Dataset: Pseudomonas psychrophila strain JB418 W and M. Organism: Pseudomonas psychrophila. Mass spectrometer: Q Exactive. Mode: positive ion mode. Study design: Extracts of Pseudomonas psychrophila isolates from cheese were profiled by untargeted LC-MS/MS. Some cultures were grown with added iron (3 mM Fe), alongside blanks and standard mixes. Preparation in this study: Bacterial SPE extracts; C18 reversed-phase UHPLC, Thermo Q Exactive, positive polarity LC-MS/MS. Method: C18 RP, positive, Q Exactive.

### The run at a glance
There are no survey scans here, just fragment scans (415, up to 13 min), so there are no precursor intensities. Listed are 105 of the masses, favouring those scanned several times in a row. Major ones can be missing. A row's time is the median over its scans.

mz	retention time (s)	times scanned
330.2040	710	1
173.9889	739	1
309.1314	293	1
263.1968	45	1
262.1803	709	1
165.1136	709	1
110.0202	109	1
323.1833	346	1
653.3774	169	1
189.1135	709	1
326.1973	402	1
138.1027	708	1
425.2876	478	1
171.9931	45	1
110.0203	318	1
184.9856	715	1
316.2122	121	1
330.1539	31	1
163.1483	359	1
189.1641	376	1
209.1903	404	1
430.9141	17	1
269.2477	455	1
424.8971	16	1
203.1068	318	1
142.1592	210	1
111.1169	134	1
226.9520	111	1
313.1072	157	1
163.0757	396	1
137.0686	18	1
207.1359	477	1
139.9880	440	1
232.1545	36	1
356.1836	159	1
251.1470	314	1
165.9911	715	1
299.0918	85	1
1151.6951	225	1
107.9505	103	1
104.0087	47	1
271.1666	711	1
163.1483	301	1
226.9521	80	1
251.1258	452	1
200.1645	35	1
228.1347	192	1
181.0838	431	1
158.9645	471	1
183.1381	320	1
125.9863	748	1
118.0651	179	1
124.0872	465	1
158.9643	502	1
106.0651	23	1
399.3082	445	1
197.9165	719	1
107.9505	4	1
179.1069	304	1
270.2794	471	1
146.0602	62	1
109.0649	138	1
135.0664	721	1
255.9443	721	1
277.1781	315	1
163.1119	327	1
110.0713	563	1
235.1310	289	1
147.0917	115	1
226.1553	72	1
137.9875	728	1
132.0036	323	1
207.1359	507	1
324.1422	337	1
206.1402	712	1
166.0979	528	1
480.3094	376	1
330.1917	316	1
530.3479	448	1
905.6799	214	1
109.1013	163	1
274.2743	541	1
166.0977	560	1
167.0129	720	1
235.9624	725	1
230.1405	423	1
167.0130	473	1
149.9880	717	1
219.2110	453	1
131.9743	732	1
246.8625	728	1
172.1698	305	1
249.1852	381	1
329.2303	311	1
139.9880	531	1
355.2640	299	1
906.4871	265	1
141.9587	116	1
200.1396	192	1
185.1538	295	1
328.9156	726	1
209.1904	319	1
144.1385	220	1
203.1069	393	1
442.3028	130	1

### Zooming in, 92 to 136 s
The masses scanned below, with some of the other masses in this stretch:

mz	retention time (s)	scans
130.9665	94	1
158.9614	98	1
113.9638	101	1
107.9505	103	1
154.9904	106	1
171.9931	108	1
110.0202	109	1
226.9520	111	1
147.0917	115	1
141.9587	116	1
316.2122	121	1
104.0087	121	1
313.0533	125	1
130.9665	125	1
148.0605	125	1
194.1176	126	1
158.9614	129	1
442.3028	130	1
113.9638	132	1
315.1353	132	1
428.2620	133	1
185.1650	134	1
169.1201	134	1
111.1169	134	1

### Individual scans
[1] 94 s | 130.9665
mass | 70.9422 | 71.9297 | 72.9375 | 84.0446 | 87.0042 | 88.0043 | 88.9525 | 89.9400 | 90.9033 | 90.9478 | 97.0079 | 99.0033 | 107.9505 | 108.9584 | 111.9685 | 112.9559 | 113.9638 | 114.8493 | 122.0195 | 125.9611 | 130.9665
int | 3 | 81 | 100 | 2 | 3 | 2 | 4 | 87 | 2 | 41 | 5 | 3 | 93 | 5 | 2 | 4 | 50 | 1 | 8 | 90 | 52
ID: Likely inorganic or metal-containing ion. Confidence 0.80.

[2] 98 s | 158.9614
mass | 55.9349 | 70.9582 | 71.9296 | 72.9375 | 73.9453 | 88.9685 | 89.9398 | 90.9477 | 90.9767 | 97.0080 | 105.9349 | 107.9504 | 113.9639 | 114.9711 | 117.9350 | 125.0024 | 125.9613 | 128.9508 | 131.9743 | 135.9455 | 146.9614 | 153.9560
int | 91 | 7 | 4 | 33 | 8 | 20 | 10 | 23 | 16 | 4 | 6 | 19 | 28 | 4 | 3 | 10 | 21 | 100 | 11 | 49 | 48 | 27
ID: Likely salt cluster ion. Confidence 0.80.

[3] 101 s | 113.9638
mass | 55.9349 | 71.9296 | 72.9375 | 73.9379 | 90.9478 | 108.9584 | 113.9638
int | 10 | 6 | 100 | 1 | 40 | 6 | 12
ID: Likely inorganic or metal-containing ion. Confidence 0.80.

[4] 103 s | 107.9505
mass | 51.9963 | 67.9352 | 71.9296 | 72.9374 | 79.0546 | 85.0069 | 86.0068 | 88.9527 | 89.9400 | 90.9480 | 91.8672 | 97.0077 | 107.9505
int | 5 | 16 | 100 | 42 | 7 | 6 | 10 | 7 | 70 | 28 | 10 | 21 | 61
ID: Likely inorganic or metal-containing ion. Confidence 0.80.

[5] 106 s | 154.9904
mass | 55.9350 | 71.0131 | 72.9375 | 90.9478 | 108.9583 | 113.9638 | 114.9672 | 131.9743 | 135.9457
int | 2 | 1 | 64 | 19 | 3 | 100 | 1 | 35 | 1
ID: Likely inorganic or metal-containing ion. Confidence 0.80.

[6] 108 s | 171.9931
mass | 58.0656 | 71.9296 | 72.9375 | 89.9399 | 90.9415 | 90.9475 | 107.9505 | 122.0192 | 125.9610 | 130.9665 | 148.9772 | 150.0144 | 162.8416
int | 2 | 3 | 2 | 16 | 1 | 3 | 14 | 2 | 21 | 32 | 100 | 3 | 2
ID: Likely inorganic or metal-containing ion. Confidence 0.80.

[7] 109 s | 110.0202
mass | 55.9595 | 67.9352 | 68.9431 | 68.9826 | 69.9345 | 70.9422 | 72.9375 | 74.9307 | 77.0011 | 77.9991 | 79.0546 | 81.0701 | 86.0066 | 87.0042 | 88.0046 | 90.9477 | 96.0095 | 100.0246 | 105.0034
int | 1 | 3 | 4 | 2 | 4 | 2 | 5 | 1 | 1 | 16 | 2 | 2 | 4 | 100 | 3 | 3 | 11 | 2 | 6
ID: Likely inorganic or metal-containing ion. Confidence 0.92.

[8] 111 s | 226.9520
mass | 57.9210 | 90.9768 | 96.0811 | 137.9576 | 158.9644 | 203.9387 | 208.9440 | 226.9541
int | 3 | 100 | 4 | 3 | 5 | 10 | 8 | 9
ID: Likely salt cluster ion. Confidence 0.80.

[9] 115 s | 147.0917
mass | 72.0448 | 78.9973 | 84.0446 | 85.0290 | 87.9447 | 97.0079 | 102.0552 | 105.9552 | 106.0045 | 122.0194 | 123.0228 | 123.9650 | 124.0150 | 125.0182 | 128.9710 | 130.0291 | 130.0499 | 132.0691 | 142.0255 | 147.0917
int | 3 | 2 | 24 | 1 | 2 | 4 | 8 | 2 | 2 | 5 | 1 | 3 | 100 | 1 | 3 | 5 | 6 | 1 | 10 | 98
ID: Ion formula probably C9H11N2+. The call may need more than this one scan. Much of the strong signal is not assigned to this ion.

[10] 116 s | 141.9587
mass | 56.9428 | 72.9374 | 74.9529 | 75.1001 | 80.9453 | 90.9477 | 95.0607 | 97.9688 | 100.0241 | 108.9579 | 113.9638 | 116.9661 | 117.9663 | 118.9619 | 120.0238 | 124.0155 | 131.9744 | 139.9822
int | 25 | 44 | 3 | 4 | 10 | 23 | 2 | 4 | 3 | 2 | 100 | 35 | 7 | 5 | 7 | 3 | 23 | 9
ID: Likely inorganic or metal-containing ion. Confidence 0.80.

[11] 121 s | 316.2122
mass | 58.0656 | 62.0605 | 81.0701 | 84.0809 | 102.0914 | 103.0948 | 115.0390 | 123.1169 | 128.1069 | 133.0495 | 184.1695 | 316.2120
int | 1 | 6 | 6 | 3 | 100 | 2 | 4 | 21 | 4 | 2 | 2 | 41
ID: C16H30NO5+; most likely C16H29NO5 as [M+H]+. No structure assigned. Confidence 0.91. Class: Fatty Acyls.
Possible structures for C16H29NO5 [M+H]+ (probability): COC(=O)CCC(=O)OCCN1C(C)(C)CC(O)CC1(C)C: 11% | CC1(C)CC(OC(=O)CCCC(=O)O)CC(C)(C)N1CCO (in silico): 3% | COC(=O)CCC(=O)OC1CC(C)(C)N(CCO)C(C)(C)C1 (in silico): 3% | something else: 83%

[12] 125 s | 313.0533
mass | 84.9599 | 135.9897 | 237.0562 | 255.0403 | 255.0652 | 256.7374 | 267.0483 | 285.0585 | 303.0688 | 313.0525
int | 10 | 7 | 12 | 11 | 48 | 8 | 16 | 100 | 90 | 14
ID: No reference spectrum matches. No confident formula. Losses from the precursor: CO to 285.0585, CH2O2 to 267.0483.

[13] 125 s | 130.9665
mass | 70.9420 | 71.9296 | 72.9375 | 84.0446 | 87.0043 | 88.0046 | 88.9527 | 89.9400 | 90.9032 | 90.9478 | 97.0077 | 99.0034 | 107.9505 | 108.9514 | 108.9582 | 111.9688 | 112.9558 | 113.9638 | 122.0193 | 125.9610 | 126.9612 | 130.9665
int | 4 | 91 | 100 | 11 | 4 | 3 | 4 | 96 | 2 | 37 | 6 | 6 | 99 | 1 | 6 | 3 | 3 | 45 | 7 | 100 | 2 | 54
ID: Likely inorganic or metal-containing ion. Confidence 0.80.

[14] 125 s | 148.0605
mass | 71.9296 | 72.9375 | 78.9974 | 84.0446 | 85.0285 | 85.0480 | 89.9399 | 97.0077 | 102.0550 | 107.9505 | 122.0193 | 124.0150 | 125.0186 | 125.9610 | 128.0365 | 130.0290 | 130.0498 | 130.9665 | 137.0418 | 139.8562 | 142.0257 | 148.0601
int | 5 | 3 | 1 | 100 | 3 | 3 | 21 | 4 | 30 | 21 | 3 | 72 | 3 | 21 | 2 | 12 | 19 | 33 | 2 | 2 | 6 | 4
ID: Fragments: 130.0498 C5H8NO3+, 102.0550 C4H8NO2+, 84.0446 C4H6NO+. [M+H]+ of C5H9NO4; a weak lead is glutamic acid, NC(CCC(=O)O)C(=O)O or something close to it.

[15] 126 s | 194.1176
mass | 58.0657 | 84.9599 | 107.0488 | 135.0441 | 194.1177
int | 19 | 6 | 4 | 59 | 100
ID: [M]+ of C11H16NO2; best candidate, uncertain: (4-carboxyphenyl)methyl-trimethylazanium, C[N+](C)(C)Cc1ccc(C(=O)O)cc1. Confidence 0.58.
Possible structures for C11H16NO2 [M]+ (probability): (4-carboxyphenyl)methyl-trimethylazanium, C[N+](C)(C)Cc1ccc(C(=O)O)cc1: 58% | (3-carboxyphenyl)methyl-trimethylazanium, C[N+](C)(C)Cc1cccc(C(=O)O)c1: 6% | something else: 36%

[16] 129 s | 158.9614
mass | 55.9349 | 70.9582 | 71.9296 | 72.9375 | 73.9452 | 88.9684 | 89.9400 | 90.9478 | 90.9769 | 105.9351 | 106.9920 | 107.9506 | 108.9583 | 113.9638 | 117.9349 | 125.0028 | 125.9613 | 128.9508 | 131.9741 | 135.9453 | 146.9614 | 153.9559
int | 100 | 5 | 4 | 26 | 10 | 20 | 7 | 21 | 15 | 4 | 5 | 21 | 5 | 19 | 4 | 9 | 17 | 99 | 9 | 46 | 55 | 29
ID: Likely salt cluster ion. Confidence 0.80.

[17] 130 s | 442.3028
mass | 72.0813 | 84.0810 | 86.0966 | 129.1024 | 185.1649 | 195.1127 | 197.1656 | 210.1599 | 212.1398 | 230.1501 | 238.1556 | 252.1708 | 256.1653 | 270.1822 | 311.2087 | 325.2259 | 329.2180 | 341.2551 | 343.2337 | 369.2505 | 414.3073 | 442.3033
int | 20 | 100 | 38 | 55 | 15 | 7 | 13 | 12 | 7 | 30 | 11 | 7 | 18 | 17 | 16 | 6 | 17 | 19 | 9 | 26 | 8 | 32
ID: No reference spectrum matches. Formula candidates: C21H40N5O5+, score 0.42. By mass alone: 129.1024 C6H13N2O+, 86.0966 C5H12N+, 84.0810 C5H10N+, 72.0813 C4H10N+. Possible markers: 86.0966 (leucine or isoleucine immonium), 84.0810 (lysine or pipecolate immonium).

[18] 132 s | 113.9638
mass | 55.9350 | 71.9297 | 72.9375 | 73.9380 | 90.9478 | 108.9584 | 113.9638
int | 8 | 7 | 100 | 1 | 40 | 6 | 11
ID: Likely inorganic or metal-containing ion. Confidence 0.80.

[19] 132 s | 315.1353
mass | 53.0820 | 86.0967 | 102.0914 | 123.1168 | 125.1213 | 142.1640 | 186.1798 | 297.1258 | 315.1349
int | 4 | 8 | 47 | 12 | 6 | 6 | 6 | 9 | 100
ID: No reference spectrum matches. Formula candidates: C17H19N2O4+, score 0.20. Losses from the precursor: H2O to 297.1258. By mass alone: 123.1168 C9H15+, 102.0914 C5H12NO+, 86.0967 C5H12N+. Possible markers: 86.0967 (leucine or isoleucine immonium).

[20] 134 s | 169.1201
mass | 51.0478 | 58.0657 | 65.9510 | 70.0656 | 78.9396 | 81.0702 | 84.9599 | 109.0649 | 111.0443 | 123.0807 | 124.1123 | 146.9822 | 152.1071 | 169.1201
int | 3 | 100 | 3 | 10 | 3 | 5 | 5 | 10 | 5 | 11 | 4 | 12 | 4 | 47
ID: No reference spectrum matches. No confident formula. By mass alone: 123.0807 C8H11O+, 109.0649 C7H9O+.

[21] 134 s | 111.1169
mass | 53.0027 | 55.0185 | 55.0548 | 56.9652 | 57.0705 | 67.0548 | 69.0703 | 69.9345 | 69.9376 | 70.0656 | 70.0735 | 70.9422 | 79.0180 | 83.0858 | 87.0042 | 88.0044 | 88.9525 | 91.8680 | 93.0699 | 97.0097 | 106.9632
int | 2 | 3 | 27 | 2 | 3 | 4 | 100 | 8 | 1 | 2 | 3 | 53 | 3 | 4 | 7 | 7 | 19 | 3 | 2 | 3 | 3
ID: Composition C8H15+; not identified further. Confidence 1.00.

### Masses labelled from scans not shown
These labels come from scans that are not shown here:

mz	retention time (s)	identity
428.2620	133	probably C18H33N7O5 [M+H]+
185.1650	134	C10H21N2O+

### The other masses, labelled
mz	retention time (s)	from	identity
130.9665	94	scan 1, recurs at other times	probably an inorganic or metal-containing ion (perhaps background, or a peak's tail)
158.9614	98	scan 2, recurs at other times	probably a salt cluster ion (perhaps background, or a peak's tail)
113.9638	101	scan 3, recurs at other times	probably an inorganic or metal-containing ion (perhaps background, or a peak's tail)
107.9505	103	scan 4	probably an inorganic or metal-containing ion
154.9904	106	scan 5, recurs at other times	probably an inorganic or metal-containing ion (perhaps background, or a peak's tail)
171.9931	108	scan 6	probably an inorganic or metal-containing ion
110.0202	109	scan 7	probably an inorganic or metal-containing ion
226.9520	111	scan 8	probably a salt cluster ion
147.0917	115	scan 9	tentatively C9H11N2+ (the spectrum may be mixed)
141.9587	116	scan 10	probably an inorganic or metal-containing ion
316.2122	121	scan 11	probably C16H29NO5 [M+H]+
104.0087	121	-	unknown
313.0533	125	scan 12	unknown
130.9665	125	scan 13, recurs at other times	probably an inorganic or metal-containing ion (perhaps background, or a peak's tail)
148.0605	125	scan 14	tentatively glutamic acid or an isomer, C5H9NO4 [M+H]+
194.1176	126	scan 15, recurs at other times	tentatively (4-carboxyphenyl)methyl-trimethylazanium, C11H16NO2 [M]+, usually a lab contaminant (perhaps background, or a peak's tail)
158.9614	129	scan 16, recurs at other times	probably a salt cluster ion (perhaps background, or a peak's tail)
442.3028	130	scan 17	unknown
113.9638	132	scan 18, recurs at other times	probably an inorganic or metal-containing ion (perhaps background, or a peak's tail)
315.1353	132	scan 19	unknown
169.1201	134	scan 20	unknown
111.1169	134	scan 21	C8H15+